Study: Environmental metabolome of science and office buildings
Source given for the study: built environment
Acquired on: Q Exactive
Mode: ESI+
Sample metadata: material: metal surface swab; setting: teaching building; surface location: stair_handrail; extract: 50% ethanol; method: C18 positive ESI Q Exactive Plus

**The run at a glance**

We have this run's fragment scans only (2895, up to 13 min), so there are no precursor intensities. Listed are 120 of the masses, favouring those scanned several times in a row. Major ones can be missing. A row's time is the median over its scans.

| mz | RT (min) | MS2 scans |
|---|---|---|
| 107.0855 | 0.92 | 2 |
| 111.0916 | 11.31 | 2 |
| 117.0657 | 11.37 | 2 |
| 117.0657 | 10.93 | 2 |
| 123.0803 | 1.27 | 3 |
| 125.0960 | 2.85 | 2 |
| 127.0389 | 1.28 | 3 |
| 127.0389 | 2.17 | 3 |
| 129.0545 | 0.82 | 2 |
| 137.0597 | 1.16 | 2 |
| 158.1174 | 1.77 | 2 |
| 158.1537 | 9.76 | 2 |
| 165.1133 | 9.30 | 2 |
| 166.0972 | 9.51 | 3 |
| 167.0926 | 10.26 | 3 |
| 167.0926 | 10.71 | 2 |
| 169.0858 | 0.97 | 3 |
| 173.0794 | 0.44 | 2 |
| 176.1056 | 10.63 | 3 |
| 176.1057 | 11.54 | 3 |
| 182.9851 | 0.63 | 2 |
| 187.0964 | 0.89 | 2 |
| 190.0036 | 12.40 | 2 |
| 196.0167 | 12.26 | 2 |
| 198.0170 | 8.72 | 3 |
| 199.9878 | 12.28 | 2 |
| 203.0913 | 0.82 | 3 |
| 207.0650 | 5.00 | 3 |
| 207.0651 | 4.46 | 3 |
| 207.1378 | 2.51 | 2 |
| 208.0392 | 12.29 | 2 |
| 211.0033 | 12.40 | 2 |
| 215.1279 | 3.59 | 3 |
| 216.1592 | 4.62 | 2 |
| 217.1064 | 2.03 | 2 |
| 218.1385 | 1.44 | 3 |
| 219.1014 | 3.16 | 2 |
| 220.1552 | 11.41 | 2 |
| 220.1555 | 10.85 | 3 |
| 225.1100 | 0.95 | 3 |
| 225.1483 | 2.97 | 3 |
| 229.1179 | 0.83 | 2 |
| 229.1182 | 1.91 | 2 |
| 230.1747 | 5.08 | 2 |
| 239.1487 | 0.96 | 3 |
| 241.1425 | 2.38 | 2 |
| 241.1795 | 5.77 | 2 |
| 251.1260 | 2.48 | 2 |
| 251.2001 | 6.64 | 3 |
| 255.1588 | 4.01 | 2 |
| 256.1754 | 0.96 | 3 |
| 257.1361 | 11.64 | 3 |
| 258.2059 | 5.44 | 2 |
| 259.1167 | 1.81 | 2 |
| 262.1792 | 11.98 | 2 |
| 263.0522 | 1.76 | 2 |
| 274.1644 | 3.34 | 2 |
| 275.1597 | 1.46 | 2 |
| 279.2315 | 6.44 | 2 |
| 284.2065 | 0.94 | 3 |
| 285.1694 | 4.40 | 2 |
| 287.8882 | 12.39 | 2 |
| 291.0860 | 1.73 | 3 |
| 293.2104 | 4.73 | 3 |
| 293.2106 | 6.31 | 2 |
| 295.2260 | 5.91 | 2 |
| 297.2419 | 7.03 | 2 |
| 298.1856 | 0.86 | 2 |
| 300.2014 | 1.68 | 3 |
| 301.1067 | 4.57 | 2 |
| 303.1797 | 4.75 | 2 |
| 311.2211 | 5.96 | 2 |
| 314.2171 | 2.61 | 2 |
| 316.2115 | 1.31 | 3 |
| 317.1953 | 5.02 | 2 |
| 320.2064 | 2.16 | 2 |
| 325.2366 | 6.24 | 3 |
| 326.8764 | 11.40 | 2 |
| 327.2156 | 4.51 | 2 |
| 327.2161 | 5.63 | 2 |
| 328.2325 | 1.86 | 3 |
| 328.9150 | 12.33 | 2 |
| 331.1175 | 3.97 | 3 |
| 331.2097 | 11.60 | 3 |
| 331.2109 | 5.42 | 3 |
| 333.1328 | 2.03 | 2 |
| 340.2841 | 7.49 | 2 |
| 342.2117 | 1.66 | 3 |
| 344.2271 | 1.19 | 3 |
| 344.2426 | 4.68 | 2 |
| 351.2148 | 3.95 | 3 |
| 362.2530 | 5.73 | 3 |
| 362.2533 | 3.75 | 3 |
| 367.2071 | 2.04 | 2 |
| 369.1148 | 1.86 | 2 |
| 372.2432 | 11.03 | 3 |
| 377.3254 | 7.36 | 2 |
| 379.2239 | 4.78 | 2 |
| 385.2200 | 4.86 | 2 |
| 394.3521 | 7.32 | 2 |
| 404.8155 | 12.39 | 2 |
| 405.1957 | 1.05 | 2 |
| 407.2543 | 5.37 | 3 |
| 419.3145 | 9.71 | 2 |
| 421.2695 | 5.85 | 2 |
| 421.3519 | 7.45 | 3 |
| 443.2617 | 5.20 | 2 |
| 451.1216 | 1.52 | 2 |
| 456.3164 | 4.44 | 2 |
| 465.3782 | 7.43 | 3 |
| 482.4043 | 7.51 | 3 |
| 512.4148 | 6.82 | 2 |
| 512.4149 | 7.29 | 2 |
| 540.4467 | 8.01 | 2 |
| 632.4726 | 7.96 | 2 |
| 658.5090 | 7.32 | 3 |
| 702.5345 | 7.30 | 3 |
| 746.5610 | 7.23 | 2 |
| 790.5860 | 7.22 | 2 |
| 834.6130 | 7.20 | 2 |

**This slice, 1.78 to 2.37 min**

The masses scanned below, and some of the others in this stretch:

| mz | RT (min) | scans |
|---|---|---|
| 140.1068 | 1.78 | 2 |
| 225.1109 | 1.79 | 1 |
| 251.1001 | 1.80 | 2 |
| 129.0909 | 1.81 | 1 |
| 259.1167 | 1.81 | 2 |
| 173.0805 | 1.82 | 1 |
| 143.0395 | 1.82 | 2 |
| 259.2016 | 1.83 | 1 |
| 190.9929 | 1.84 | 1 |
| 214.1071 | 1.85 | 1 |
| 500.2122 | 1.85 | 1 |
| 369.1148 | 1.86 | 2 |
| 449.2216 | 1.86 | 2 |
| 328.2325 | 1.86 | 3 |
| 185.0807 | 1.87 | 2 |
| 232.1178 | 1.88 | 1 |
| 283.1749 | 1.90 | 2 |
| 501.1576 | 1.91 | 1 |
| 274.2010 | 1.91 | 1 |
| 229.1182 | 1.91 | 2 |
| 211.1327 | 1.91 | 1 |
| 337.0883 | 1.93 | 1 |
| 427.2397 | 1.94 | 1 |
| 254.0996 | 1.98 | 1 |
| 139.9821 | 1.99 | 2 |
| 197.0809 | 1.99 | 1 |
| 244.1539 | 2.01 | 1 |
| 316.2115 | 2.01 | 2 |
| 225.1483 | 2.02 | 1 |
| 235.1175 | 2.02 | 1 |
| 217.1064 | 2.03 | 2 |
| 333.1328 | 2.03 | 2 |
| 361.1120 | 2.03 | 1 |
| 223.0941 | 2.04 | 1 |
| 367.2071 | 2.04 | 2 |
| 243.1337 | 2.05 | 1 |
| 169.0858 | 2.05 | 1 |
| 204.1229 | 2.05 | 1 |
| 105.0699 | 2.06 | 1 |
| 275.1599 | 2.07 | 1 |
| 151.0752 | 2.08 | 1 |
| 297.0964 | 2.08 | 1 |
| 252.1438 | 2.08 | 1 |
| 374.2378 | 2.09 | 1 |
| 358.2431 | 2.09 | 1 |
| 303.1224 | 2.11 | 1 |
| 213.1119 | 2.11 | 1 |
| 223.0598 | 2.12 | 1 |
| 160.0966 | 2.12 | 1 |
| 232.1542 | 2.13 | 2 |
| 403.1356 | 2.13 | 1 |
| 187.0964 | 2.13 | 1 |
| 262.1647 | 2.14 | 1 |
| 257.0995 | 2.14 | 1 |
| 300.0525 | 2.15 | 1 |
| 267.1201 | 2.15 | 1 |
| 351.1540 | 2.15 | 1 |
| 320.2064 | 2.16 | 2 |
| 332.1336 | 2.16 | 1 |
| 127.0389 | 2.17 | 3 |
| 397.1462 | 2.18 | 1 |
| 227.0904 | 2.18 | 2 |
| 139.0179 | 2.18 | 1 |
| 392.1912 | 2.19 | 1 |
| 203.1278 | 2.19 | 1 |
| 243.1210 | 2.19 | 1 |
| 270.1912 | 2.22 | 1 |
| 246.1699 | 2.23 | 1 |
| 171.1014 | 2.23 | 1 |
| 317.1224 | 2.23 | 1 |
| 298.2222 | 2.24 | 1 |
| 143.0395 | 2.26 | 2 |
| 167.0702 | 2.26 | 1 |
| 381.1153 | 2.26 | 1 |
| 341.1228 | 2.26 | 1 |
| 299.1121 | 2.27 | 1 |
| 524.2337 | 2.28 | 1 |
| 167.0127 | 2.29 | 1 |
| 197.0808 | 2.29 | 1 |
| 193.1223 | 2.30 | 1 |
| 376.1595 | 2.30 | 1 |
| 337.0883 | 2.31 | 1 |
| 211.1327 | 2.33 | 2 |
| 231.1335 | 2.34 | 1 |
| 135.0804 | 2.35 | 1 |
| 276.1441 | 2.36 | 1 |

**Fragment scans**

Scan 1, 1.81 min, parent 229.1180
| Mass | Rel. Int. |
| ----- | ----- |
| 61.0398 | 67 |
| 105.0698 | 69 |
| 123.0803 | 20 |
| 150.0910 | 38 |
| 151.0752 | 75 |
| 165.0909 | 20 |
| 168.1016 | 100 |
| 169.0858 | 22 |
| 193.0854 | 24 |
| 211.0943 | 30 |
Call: Ion C10H17N2O4+, likely [M+H]+ of C10H16N2O4; structure open. Estimated probability 0.83.
Annotated peaks: 105.0698 C8H9+ loss of C2H8N2O4; 123.0803 C8H11O+ loss of C2H6N2O3; 150.0910 C9H12NO+ loss of CH5NO3; 151.0752 C9H11O2+ loss of CH6N2O2; 168.1016 C9H14NO2+ loss of CH3NO2; 169.0858 C9H13O3+ loss of CH4N2O

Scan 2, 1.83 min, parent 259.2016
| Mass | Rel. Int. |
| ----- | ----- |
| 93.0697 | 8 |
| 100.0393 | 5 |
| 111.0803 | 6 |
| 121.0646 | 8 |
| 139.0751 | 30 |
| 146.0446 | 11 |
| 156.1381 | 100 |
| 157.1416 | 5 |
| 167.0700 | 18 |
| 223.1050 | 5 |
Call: Best ion formula, uncertain: C13H27N2O3+. Estimated probability 0.54.
Annotated peaks: 93.0697 C7H9+; 100.0393 C4H6NO2+ loss of C9H21NO; 111.0803 C7H11O+ loss of C6H16N2O2; 121.0646 C8H9O+; 139.0751 C8H11O2+; 156.1381 C9H18NO+ loss of C4H9NO2
Ranked candidates for C13H26N2O3 [M+H]+: 0.44 2-[3-(hexanoylamino)propyl-dimethylazaniumyl]acetate, CCCCCC(=O)NCCC[N+](C)(C)CC(=O)[O-]; 0.56 something else

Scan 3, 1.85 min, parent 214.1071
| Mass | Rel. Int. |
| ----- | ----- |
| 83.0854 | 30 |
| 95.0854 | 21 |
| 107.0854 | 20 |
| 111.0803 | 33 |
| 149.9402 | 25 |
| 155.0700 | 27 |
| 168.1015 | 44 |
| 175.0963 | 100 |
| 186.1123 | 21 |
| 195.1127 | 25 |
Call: Composition C10H16NO4+; not identified further. Estimated probability 1.00.
Annotated peaks: 83.0854 C6H11+ loss of C4H5NO4; 95.0854 C7H11+ loss of C3H5NO4; 107.0854 C8H11+ loss of C2H5NO4; 111.0803 C7H11O+ loss of C3H5NO3; 155.0700 C8H11O3+ loss of C2H5NO; 168.1015 C9H14NO2+ loss of CH2O2; 175.0963 C8H15O4+ loss of C2HN; 186.1123 C9H16NO3+ loss of CO

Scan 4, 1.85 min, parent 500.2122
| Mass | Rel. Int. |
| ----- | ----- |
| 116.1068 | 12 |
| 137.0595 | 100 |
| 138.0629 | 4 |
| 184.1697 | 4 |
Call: Ion C23H34NO11+, likely [M+NH4]+ of C23H30O11; structure open. Estimated probability 0.98.
Annotated peaks: 137.0595 C8H9O2+
Ranked candidates for C23H30O11 [M+NH4]+: 0.12 Hovetrichoside A, COc1cc(C(CO)C(OC2OC(CO)C(O)C(O)C2O)c2ccc(O)c(OC)c2)ccc1O; 0.11 COc1cc(C(CO)C(O)c2ccc(OC3OC(CO)C(O)C(O)C3O)c(OC)c2)ccc1O; 0.77 something else

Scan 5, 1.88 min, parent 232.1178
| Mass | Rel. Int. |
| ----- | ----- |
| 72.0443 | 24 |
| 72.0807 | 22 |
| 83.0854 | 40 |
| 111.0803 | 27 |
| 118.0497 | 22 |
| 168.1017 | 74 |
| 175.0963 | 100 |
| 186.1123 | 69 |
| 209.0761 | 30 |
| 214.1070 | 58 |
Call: Level 3: C10H17NO5 | [M+H]+ | Suberyl glycine or isomer | O=C(O)CCCCCCC(O)=NCC(=O)O.
Annotated peaks: 83.0854 C6H11+ loss of C4H7NO5; 111.0803 C7H11O+ loss of C3H7NO4; 168.1017 C9H14NO2+ loss of CH2O2 + H2O; 175.0963 C8H15O4+ loss of C2H3NO; 186.1123 C9H16NO3+ loss of CH2O2; 214.1070 C10H16NO4+ loss of H2O

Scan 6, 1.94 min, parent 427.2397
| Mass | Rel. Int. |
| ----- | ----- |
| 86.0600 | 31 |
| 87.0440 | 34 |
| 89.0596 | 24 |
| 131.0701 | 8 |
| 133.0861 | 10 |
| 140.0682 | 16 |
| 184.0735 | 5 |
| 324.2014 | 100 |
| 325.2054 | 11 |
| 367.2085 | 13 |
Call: Fragments with one fitting formula: 133.0861 C6H13O3+, 131.0701 C6H11O3+, 89.0596 C4H9O2+, 87.0440 C4H7O2+, 86.0600 C4H8NO+. No confident formula. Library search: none.

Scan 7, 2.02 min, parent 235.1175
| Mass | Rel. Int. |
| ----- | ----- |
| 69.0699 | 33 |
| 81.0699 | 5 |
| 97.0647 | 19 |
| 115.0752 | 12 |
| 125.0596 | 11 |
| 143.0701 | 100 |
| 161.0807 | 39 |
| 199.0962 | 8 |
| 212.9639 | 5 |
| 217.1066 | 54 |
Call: Ion C10H19O6+, likely [M+H]+ of C10H18O6; structure open. Estimated probability 0.98.
Annotated peaks: 69.0699 C5H9+ loss of C5H10O6; 81.0699 C6H9+ loss of C4H10O6; 97.0647 C6H9O+ loss of C4H10O5; 115.0752 C6H11O2+ loss of C4H8O4; 125.0596 C7H9O2+; 143.0701 C7H11O3+ loss of C3H8O3; 161.0807 C7H13O4+ loss of C3H6O2; 199.0962 C10H15O4+ loss of 2 H2O; 217.1066 C10H17O5+ loss of H2O
Ranked candidates for C10H18O6 [M+H]+: 0.12 7-(2,3-dihydroxypropoxy)-7-oxoheptanoic acid, O=C(O)CCCCCC(=O)OCC(O)CO (in silico); 0.05 O=C(O)CCCCCC(=O)OC(CO)CO (in silico); 0.03 CC(CC(C)C(=O)OC(CO)CO)C(=O)O; 0.80 something else

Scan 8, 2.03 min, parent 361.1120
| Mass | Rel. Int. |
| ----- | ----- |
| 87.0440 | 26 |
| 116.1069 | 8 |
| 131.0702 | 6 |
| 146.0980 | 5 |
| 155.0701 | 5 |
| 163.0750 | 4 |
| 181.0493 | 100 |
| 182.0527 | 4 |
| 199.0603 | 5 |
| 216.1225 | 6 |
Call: Tentatively COc1cc(C(=O)OCC2OC(O)C(O)C(O)C2O)cc(OC)c1O or a related isomer (C15H20O10, [M+H]+). Estimated probability 0.52.
Annotated peaks: 87.0440 C4H7O2+; 131.0702 C6H11O3+; 155.0701 C8H11O3+; 163.0750 C10H11O2+ loss of C5H10O8; 181.0493 C9H9O4+ loss of C6H12O6; 199.0603 C9H11O5+ loss of C6H10O5

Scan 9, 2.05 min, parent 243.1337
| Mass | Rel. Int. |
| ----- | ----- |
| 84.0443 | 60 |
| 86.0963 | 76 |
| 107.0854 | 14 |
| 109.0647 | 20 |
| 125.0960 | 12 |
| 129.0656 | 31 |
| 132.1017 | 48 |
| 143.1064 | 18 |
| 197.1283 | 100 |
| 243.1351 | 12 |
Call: Ion C11H19N2O4+, likely [M+H]+ of C11H18N2O4; structure open. Estimated probability 0.89.
Annotated peaks: 84.0443 C4H6NO+ loss of C7H13NO3; 86.0963 C5H12N+ loss of C6H7NO4; 107.0854 C8H11+ loss of C3H8N2O4; 109.0647 C7H9O+ loss of C4H10N2O3; 125.0960 C8H13O+ loss of C3H6N2O3; 129.0656 C5H9N2O2+ loss of C6H10O2; 132.1017 C6H14NO2+ loss of C5H5NO2; 143.1064 C8H15O2+ loss of C3H4N2O2; 197.1283 C10H17N2O2+ loss of CH2O2; 243.1351 C11H19N2O4+ precursor
Ranked candidates for C11H18N2O4 [M+H]+: 0.13 Pyroglutamylleucine, CC(C)CC(NC(=O)C1CCC(=O)N1)C(=O)O; 0.03 CC(C)CC1NC(=O)C(CCC(=O)O)NC1=O; 0.84 something else

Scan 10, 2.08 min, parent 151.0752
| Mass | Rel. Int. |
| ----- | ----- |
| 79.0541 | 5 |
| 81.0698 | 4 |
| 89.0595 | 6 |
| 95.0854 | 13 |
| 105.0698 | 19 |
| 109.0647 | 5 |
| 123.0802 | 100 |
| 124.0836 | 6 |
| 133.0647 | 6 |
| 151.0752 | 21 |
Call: Composition C9H11O2+; not identified further. Estimated probability 1.00.
Annotated peaks: 79.0541 C6H7+ loss of C3H4O2; 81.0698 C6H9+ loss of C3H2O2; 95.0854 C7H11+ loss of C2O2; 105.0698 C8H9+ loss of CH2O2; 109.0647 C7H9O+ loss of C2H2O; 123.0802 C8H11O+ loss of CO; 133.0647 C9H9O+ loss of H2O; 151.0752 C9H11O2+ precursor

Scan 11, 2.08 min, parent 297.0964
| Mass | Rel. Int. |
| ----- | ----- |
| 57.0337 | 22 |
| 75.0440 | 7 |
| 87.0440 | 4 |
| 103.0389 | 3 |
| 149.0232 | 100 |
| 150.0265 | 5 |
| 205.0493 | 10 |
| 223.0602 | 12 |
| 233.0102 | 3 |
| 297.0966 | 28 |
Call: Composition C14H17O7+; not identified further. Estimated probability 0.99.
Annotated peaks: 57.0337 C3H5O+; 75.0440 C3H7O2+; 87.0440 C4H7O2+; 149.0232 C8H5O3+ loss of C6H12O4; 205.0493 C11H9O4+ loss of C3H8O3; 223.0602 C11H11O5+ loss of C3H6O2; 297.0966 C14H17O7+ precursor

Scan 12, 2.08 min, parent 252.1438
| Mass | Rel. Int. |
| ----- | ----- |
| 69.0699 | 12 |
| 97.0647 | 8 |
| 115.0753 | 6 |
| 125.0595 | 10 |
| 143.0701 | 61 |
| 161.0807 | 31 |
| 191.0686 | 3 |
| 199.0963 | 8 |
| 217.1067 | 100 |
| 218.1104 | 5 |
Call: Comes out with scan 7, and together they fit one molecule, C10H18O6, as [M+H]+ there and [M+NH4]+ here. So this ion is probably C10H22NO6+.
Annotated peaks: 69.0699 C5H9+ loss of C5H13NO6; 97.0647 C6H9O+; 115.0753 C6H11O2+ loss of C4H11NO4; 125.0595 C7H9O2+; 143.0701 C7H11O3+; 161.0807 C7H13O4+ loss of C3H9NO2; 199.0963 C10H15O4+ loss of 2 H2O + NH3; 217.1067 C10H17O5+ loss of H2O + NH3
Ranked candidates for C10H18O6 [M+NH4]+: 0.13 7-(2,3-dihydroxypropoxy)-7-oxoheptanoic acid, O=C(O)CCCCCC(=O)OCC(O)CO (in silico); 0.05 O=C(O)CCCCCC(=O)OC(CO)CO (in silico); 0.82 something else

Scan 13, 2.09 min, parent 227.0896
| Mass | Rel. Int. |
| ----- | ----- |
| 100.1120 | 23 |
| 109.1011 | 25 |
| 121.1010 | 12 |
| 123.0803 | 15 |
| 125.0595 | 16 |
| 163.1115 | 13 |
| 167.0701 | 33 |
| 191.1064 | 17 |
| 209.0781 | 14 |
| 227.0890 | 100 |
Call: Mass differences fit H2O to 209.0781. Fragments with one fitting formula: 125.0595 C7H9O2+, 123.0803 C8H11O+, 121.1010 C9H13+, 109.1011 C8H13+. No confident formula. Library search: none.

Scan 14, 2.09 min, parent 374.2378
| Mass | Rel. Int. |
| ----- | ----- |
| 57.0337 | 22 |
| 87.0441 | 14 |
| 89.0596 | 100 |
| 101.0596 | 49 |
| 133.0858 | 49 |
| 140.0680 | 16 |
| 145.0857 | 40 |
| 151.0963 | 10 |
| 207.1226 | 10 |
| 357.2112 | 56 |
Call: Tentatively 1,3-bis[2-[2-(2-hydroxyethoxy)ethoxy]ethoxy]propan-2-ol, OCCOCCOCCOCC(O)COCCOCCOCCO or a related isomer (C15H32O9, [M+NH4]+). Estimated probability 0.50.
Annotated peaks: 57.0337 C3H5O+; 87.0441 C4H7O2+; 89.0596 C4H9O2+; 101.0596 C5H9O2+; 133.0858 C6H13O3+; 145.0857 C7H13O3+; 151.0963 C6H15O4+; 357.2112 C15H33O9+ loss of NH3
Ranked candidates for C15H32O9 [M+NH4]+: 0.17 1,3-bis[2-[2-(2-hydroxyethoxy)ethoxy]ethoxy]propan-2-ol, OCCOCCOCCOCC(O)COCCOCCOCCO; 0.07 OCCOCCOCC(COCCOCCO)OCCOCCO; 0.04 OCCOCCOCCOCCOCCOCCOCC(O)CO; 0.72 something else

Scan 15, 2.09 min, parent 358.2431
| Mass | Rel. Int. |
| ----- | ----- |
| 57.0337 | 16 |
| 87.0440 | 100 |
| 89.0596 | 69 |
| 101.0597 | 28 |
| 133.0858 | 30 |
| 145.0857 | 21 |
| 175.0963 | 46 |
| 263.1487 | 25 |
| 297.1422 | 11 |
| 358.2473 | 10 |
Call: Best ion formula, uncertain: C15H36NO8+. Estimated probability 0.59.
Annotated peaks: 57.0337 C3H5O+; 87.0440 C4H7O2+; 89.0596 C4H9O2+; 101.0597 C5H9O2+; 133.0858 C6H13O3+; 145.0857 C7H13O3+; 175.0963 C8H15O4+; 263.1487 C12H23O6+; 358.2473 C15H36NO8+ precursor

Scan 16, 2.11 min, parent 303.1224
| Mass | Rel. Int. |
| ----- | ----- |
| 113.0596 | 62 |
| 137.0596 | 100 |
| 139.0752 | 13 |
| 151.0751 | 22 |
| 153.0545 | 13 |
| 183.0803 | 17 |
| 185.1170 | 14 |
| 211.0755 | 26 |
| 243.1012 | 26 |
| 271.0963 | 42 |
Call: Best ion formula, uncertain: C17H19O5+. This scan alone may not settle the call. Estimated probability 0.86.
Annotated peaks: 113.0596 C6H9O2+ loss of C11H10O3; 137.0596 C8H9O2+ loss of C9H10O3; 139.0752 C8H11O2+ loss of C9H8O3; 151.0751 C9H11O2+ loss of C8H8O3; 153.0545 C8H9O3+ loss of C9H10O2; 183.0803 C13H11O+ loss of C4H8O4; 211.0755 C14H11O2+ loss of C3H8O3; 243.1012 C15H15O3+ loss of C2H4O2; 271.0963 C16H15O4+ loss of CH4O
Ranked candidates for C17H18O5 [M+H]+: 0.07 COc1cc(C2Oc3cc(OC)c(O)cc3C2C)ccc1O; 0.07 Griffithane D, COC1=CC(=O)C(CCCc2ccc(O)c(OC)c2)=CC1=O; 0.04 COC1=CC(=O)C(C(C)Cc2ccc(OC)c(O)c2)=CC1=O; 0.82 something else

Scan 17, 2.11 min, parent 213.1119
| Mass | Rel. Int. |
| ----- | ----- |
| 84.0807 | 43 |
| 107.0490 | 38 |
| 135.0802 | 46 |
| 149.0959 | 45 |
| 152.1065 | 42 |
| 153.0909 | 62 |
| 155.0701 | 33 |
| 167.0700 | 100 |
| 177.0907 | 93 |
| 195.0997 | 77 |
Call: Mass differences fit 2 H2O to 177.0907, C2H6O to 167.0700, C2H4O2 to 153.0909, CH2O2 + H2O to 149.0959. Fragments with one fitting formula: 155.0701 C8H11O3+, 152.1065 C9H14NO+, 149.0959 C10H13O+, 135.0802 C9H11O+, 107.0490 C7H7O+, 84.0807 C5H10N+. No confident formula. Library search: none.

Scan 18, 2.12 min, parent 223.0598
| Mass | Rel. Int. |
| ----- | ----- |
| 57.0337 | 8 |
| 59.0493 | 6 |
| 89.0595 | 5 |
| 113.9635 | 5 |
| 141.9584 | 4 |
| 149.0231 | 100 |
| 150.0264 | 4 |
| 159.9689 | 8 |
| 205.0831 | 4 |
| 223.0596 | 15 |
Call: Best ion formula, uncertain: C11H11O5+. Estimated probability 0.65.
Annotated peaks: 57.0337 C3H5O+ loss of C8H6O4; 59.0493 C3H7O+ loss of C8H4O4; 149.0231 C8H5O3+ loss of C3H6O2; 223.0596 C11H11O5+ precursor

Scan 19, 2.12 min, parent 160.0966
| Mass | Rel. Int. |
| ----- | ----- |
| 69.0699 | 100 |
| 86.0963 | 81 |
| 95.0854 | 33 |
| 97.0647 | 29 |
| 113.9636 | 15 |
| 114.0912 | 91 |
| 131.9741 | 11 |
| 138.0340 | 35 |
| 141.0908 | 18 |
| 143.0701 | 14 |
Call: Ion C7H14NO3+, likely [M+H]+ of C7H13NO3; structure open. Estimated probability 0.85.
Annotated peaks: 69.0699 C5H9+ loss of C2H5NO3; 86.0963 C5H12N+ loss of C2H2O3; 97.0647 C6H9O+ loss of CH5NO2; 114.0912 C6H12NO+ loss of CH2O2; 143.0701 C7H11O3+ loss of NH3

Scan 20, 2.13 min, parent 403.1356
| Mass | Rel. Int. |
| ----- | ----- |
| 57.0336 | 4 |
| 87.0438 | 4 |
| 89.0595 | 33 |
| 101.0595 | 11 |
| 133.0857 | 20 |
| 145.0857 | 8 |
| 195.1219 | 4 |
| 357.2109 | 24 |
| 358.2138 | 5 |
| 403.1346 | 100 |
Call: Best ion formula, uncertain: C19H24NaO8+. This scan alone may not settle the call. Estimated probability 0.72.
Annotated peaks: 57.0336 C3H5O+; 87.0438 C4H7O2+; 89.0595 C4H9O2+; 101.0595 C5H9O2+; 133.0857 C6H13O3+; 145.0857 C7H13O3+; 195.1219 C8H19O5+; 403.1346 C19H24NaO8+ precursor

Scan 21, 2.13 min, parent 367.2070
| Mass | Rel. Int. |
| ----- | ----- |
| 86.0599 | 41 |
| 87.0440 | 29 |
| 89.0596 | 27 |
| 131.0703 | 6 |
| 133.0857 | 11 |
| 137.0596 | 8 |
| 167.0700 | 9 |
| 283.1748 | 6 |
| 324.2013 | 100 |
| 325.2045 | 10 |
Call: Mass differences fit HNCO to 324.2013. Fragments with one fitting formula: 137.0596 C8H9O2+, 133.0857 C6H13O3+, 131.0703 C6H11O3+, 89.0596 C4H9O2+, 87.0440 C4H7O2+, 86.0599 C4H8NO+. Ranked ion formulas (unconfirmed): C15H31N2O8+ 0.31. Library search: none.

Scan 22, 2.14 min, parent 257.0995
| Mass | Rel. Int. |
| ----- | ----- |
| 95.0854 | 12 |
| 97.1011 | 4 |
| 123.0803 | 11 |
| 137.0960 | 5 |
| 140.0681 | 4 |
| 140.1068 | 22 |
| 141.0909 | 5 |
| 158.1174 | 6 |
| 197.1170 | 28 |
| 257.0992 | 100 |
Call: Best ion formula, uncertain: C10H18NaO6+. This ion alone may not settle the call.

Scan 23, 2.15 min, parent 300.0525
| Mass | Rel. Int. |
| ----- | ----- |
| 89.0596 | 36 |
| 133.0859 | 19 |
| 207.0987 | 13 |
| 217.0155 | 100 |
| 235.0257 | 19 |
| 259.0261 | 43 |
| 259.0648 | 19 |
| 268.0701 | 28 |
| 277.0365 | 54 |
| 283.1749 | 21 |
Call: Fragments with one fitting formula: 89.0596 C4H9O2+. No confident formula. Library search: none.

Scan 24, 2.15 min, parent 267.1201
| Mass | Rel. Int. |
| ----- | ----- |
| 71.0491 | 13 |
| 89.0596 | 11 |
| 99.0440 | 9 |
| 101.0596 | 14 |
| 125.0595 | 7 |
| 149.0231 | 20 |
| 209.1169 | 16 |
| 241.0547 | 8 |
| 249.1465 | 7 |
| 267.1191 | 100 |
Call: Ion C12H20NaO5+, likely [M+Na]+ of C12H20O5; structure open. This scan alone may not settle the call. Estimated probability 0.79.
Annotated peaks: 71.0491 C4H7O+ loss of C8H13NaO4; 89.0596 C4H9O2+ loss of C8H11NaO3; 99.0440 C5H7O2+ loss of C7H13NaO3; 101.0596 C5H9O2+ loss of C7H11NaO3; 125.0595 C7H9O2+ loss of C5H11NaO3; 209.1169 C12H17O3+; 267.1191 C12H20NaO5+ precursor

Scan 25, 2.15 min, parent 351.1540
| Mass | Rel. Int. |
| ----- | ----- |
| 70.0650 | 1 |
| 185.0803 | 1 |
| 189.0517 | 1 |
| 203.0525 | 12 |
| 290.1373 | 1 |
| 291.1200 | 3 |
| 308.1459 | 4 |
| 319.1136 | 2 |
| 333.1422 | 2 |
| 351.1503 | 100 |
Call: Fragments with one fitting formula: 70.0650 C4H8N+. No confident formula. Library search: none.

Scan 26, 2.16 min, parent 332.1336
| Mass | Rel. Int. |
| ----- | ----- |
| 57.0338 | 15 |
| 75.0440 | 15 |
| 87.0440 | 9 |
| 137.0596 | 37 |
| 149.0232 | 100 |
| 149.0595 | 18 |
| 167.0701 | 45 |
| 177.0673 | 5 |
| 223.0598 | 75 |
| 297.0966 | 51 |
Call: Tentatively bis(2,3-dihydroxypropyl) benzene-1,2-dicarboxylate, O=C(OCC(O)CO)c1ccccc1C(=O)OCC(O)CO or a related isomer (C14H18O8, [M+NH4]+). Estimated probability 0.50.
Annotated peaks: 57.0338 C3H5O+; 75.0440 C3H7O2+; 87.0440 C4H7O2+; 137.0596 C8H9O2+ loss of C6H13NO6; 149.0232 C8H5O3+; 149.0595 C9H9O2+ loss of C5H13NO6; 167.0701 C9H11O3+ loss of C5H11NO5; 223.0598 C11H11O5+; 297.0966 C14H17O7+ loss of H2O + NH3
Ranked candidates for C14H18O8 [M+NH4]+: 0.35 bis(2,3-dihydroxypropyl) benzene-1,2-dicarboxylate, O=C(OCC(O)CO)c1ccccc1C(=O)OCC(O)CO; 0.05 bis(2,3-dihydroxypropyl) benzene-1,4-dicarboxylate, O=C(OCC(O)CO)c1ccc(C(=O)OCC(O)CO)cc1; 0.60 something else

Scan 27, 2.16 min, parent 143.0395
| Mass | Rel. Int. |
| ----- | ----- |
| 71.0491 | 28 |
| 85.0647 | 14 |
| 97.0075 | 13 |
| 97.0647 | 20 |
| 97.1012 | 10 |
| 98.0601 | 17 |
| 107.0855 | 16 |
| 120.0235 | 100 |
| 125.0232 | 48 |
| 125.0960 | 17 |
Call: Fragments with one fitting formula: 98.0601 C5H8NO+, 97.0647 C6H9O+, 71.0491 C4H7O+. No confident formula. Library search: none.

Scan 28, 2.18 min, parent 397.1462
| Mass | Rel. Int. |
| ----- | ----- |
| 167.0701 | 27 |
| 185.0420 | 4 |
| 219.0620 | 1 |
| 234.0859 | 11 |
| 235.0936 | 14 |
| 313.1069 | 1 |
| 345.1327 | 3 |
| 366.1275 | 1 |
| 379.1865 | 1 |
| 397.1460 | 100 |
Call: Tentatively Dihydrosyringin, COc1cc(CCCO)cc(OC)c1OC1OC(CO)C(O)C(O)C1O or a related isomer (C17H26O9, [M+Na]+). Estimated probability 0.51.
Annotated peaks: 167.0701 C9H11O3+; 185.0420 C6H10NaO5+; 234.0859 C11H15NaO4+•; 235.0936 C11H16NaO4+ loss of C6H10O5; 397.1460 C17H26NaO9+ precursor
Ranked candidates for C17H26O9 [M+Na]+: 0.41 Dihydrosyringin, COc1cc(CCCO)cc(OC)c1OC1OC(CO)C(O)C(O)C1O; 0.59 something else

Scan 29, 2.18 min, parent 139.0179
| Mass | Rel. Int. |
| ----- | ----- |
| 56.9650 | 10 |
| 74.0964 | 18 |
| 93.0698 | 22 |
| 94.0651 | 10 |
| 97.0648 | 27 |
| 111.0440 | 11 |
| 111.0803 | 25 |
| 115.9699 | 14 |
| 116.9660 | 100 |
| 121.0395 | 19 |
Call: No confident formula. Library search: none.

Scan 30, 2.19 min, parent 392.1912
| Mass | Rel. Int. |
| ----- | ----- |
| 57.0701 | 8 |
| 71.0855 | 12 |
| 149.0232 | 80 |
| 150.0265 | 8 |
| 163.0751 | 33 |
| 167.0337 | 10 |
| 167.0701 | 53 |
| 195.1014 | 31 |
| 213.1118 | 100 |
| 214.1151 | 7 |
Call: Appears at about the same time as scan 28, and the two masses fit one molecule, C17H26O9, as [M+Na]+ there and [M+NH4]+ here. Tentatively Dihydrosyringin, COc1cc(CCCO)cc(OC)c1OC1OC(CO)C(O)C(O)C1O or a related isomer (C17H26O9, [M+NH4]+). Estimated probability 0.62.
Annotated peaks: 57.0701 C4H9+; 71.0855 C5H11+; 149.0232 C8H5O3+; 163.0751 C10H11O2+; 167.0337 C8H7O4+; 167.0701 C9H11O3+; 195.1014 C11H15O3+ loss of C6H15NO6; 213.1118 C11H17O4+ loss of C6H13NO5

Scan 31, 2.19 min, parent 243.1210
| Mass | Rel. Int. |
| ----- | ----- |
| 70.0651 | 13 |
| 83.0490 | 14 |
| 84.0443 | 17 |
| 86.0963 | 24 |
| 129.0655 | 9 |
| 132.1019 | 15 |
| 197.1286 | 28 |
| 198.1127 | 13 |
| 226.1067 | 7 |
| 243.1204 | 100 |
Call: Fragments with one fitting formula: 132.1019 C6H14NO2+, 86.0963 C5H12N+, 84.0443 C4H6NO+, 83.0490 C5H7O+, 70.0651 C4H8N+. No confident formula. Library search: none.

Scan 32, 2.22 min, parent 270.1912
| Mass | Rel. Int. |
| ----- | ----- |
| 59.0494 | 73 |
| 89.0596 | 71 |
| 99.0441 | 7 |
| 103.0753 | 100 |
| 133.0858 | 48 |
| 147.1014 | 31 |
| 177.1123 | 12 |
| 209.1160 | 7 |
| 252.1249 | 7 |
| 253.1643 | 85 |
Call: [M+NH4]+ of C11H24O6, probably 2,5,8,11,14-Pentaoxahexadecan-16-ol, COCCOCCOCCOCCOCCO. Estimated probability 0.86.
Annotated peaks: 59.0494 C3H7O+; 89.0596 C4H9O2+; 99.0441 C5H7O2+; 103.0753 C5H11O2+ from *CCOCCOC; 133.0858 C6H13O3+; 147.1014 C7H15O3+ from *CCOCCOCCOC; 177.1123 C8H17O4+; 253.1643 C11H25O6+ loss of NH3
Ranked candidates for C11H24O6 [M+NH4]+: 0.86 2,5,8,11,14-Pentaoxahexadecan-16-ol, COCCOCCOCCOCCOCCO; 0.14 something else

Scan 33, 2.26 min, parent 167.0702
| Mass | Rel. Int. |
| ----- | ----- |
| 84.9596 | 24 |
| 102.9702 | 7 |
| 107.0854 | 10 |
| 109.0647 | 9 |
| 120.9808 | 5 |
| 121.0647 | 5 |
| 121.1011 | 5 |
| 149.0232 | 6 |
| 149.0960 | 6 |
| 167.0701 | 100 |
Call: Composition C9H11O3+; not identified further.

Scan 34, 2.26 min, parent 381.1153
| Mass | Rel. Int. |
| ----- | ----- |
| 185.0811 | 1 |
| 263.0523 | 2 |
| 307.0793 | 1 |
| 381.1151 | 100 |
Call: Ion C16H22NaO9+, likely [M+Na]+ of C16H22O9; structure open. Estimated probability 0.78.
Annotated peaks: 185.0811 C9H13O4+ loss of C7H9NaO5; 263.0523 C11H12NaO6+ loss of C5H10O3; 307.0793 C13H16NaO7+ loss of C3H6O2; 381.1151 C16H22NaO9+ precursor
Ranked candidates for C16H22O9 [M+Na]+: 0.13 O=C(OCC(O)CO)c1ccccc1C(=O)OCC(CO)(CO)CO; 0.87 something else

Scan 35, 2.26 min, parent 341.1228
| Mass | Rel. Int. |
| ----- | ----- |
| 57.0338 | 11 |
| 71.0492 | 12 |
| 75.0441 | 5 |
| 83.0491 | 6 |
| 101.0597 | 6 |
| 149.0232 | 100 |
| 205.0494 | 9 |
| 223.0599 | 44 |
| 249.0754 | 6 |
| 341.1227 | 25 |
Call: Best ion formula, uncertain: C16H21O8+. Estimated probability 0.51.
Annotated peaks: 57.0338 C3H5O+; 71.0492 C4H7O+; 75.0441 C3H7O2+; 83.0491 C5H7O+; 101.0597 C5H9O2+; 149.0232 C8H5O3+ loss of C8H16O5; 205.0494 C11H9O4+ loss of C5H12O4; 223.0599 C11H11O5+ loss of C5H10O3; 249.0754 C13H13O5+ loss of C3H8O3; 341.1227 C16H21O8+ precursor

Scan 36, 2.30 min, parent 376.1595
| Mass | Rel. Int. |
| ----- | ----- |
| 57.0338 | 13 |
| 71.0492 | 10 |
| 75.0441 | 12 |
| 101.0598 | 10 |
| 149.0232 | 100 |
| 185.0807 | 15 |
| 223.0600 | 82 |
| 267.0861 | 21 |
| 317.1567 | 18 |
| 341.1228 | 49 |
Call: Appears at about the same time as scan 34, and together they fit one molecule, C16H22O9, as [M+Na]+ there and [M+NH4]+ here. That would make the ion C16H26NO9+.
Annotated peaks: 57.0338 C3H5O+; 71.0492 C4H7O+; 75.0441 C3H7O2+; 101.0598 C5H9O2+; 149.0232 C8H5O3+; 185.0807 C9H13O4+ loss of C7H13NO5; 267.0861 C13H15O6+; 341.1228 C16H21O8+ loss of H2O + NH3

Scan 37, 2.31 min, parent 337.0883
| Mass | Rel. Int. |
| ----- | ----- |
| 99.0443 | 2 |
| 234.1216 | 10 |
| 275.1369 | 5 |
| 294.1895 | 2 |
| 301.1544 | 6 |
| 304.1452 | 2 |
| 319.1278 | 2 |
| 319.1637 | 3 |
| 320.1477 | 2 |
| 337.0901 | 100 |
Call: Fragments with one fitting formula: 99.0443 C5H7O2+. No confident formula. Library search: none.

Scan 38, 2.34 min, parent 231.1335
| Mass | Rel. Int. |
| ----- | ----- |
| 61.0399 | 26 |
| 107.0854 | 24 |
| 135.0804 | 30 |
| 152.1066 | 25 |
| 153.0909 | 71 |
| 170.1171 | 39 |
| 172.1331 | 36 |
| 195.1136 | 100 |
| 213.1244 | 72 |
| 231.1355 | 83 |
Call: Mass differences fit 2 H2O to 195.1136. Fragments with one fitting formula: 172.1331 C9H18NO2+, 170.1171 C9H16NO2+, 153.0909 C9H13O2+, 152.1066 C9H14NO+, 135.0804 C9H11O+, 107.0854 C8H11+. No confident formula. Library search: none.

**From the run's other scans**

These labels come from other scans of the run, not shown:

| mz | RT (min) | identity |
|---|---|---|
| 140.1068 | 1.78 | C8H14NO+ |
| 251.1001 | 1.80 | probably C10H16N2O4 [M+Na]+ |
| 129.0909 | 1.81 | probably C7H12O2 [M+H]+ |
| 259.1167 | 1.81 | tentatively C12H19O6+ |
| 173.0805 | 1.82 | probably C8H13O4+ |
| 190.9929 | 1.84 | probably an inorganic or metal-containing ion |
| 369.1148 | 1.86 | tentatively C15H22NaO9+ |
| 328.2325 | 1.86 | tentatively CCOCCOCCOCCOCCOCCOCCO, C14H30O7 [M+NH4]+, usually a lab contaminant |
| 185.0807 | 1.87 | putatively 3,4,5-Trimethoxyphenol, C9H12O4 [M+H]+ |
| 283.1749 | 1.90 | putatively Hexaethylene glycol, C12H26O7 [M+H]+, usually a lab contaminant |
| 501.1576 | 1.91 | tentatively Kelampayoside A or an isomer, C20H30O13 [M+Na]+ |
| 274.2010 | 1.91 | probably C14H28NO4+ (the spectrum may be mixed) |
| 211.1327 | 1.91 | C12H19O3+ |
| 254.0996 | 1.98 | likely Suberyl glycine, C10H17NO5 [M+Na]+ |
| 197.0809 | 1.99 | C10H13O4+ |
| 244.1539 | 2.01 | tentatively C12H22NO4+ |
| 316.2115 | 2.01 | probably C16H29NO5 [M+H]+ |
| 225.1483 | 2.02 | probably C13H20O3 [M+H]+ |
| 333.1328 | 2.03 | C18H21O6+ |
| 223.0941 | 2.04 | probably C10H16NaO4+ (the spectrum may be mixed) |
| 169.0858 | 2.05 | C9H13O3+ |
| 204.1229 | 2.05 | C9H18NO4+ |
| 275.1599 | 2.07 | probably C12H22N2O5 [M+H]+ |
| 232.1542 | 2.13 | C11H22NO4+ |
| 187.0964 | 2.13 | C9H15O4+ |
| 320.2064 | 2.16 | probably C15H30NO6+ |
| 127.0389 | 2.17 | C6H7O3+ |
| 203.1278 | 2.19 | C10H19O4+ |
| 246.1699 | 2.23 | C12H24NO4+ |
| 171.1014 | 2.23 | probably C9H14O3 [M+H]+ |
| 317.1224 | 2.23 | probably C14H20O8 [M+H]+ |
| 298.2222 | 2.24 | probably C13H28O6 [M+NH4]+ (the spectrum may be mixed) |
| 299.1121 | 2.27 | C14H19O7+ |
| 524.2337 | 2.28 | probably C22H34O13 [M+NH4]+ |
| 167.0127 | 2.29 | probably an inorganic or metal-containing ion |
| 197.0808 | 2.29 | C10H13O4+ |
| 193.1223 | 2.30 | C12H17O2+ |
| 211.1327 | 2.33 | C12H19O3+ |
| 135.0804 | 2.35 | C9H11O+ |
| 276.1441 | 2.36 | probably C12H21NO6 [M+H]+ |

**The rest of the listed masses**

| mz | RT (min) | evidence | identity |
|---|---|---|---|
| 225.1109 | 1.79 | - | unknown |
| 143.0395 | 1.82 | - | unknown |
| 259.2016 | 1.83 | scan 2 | tentatively C13H27N2O3+ |
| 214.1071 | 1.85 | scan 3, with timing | probably [M+H-H2O]+ of the molecule that gives 232.1178 (tentatively Suberyl glycine or an isomer) |
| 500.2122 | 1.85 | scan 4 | probably C23H30O11 [M+NH4]+ |
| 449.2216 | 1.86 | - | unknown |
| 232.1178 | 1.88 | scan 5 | tentatively Suberyl glycine or an isomer, C10H17NO5 [M+H]+ |
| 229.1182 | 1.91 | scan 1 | probably C10H16N2O4 [M+H]+ |
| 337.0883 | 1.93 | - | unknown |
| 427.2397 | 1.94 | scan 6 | unknown |
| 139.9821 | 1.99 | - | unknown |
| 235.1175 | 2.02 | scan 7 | probably C10H18O6 [M+H]+ |
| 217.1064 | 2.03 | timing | probably [M+H-H2O]+ of the molecule that gives 235.1175 (C10H18O6) |
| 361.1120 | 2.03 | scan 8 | tentatively COc1cc(C(=O)OCC2OC(O)C(O)C(O)C2O)cc(OC)c1O or an isomer, C15H20O10 [M+H]+ |
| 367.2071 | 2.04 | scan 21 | unknown |
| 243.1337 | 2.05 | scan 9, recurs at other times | probably C11H18N2O4 [M+H]+ (perhaps background, or a peak's tail) |
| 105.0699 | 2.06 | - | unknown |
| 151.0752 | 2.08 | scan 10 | C9H11O2+ |
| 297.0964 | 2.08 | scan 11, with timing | probably [M+H-H2O]+ of the molecule that gives 332.1336 (C14H18O8), usually a lab contaminant |
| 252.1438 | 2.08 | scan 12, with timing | probably [M+NH4]+ of the molecule that gives 235.1175 (C10H18O6) |
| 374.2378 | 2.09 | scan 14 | tentatively 1,3-bis[2-[2-(2-hydroxyethoxy)ethoxy]ethoxy]propan-2-ol or an isomer, C15H32O9 [M+NH4]+, usually a lab contaminant |
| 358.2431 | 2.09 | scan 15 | tentatively C15H36NO8+ |
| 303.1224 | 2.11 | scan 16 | tentatively C17H19O5+ |
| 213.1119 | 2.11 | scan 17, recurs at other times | unknown (perhaps background, or a peak's tail) |
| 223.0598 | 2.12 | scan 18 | tentatively C11H11O5+ |
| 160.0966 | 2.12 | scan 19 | probably C7H13NO3 [M+H]+ |
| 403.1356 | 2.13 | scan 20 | tentatively C19H24NaO8+ |
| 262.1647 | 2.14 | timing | probably [M+NH4]+ of the molecule that gives 267.1201 (C12H20O5) |
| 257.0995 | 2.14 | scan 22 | tentatively C10H18NaO6+ |
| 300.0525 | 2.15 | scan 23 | unknown |
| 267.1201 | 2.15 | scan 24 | probably C12H20O5 [M+Na]+ |
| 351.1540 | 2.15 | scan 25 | unknown |
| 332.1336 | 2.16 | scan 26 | tentatively bis(2,3-dihydroxypropyl) benzene-1,2-dicarboxylate or an isomer, C14H18O8 [M+NH4]+, usually a lab contaminant |
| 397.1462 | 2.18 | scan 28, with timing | probably [M+Na]+ of the molecule that gives 392.1912 (tentatively Dihydrosyringin or an isomer) |
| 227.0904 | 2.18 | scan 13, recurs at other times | unknown (perhaps background, or a peak's tail) |
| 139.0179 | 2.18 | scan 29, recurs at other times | unknown (perhaps background, or a peak's tail) |
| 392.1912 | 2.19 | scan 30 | tentatively Dihydrosyringin or an isomer, C17H26O9 [M+NH4]+ |
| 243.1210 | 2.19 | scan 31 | unknown |
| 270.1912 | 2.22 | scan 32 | likely 2,5,8,11,14-Pentaoxahexadecan-16-ol, C11H24O6 [M+NH4]+, usually a lab contaminant |
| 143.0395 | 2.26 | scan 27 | unknown |
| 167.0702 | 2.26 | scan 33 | probably C9H11O3+ |
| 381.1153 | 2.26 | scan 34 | probably C16H22O9 [M+Na]+ |
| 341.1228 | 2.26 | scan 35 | tentatively C16H21O8+ |
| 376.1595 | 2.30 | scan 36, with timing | probably [M+NH4]+ of the molecule that gives 381.1153 (C16H22O9) |
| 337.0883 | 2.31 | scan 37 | unknown |
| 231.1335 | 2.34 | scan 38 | unknown |

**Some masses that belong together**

- At 1.88 min, 2 masses probably come from one molecule, tentatively Suberyl glycine or an isomer (C10H17NO5): 232.1178 [M+H]+ and 214.1071 [M+H-H2O]+.
- At 2.02 min, 3 masses probably come from one molecule, C10H18O6: 235.1175 [M+H]+, 252.1438 [M+NH4]+ and 217.1064 [M+H-H2O]+.
- At 2.15 min, 2 masses probably come from one molecule, C12H20O5: 267.1201 [M+Na]+ and 262.1647 [M+NH4]+.
- At 2.16 min, 2 masses probably come from one molecule, tentatively bis(2,3-dihydroxypropyl) benzene-1,2-dicarboxylate or an isomer (C14H18O8), usually a lab contaminant: 332.1336 [M+NH4]+ and 297.0964 [M+H-H2O]+.
- At 2.19 min, 2 masses probably come from one molecule, tentatively Dihydrosyringin or an isomer (C17H26O9): 392.1912 [M+NH4]+ and 397.1462 [M+Na]+.
- At 2.26 min, 2 masses probably come from one molecule, C16H22O9: 381.1153 [M+Na]+ and 376.1595 [M+NH4]+.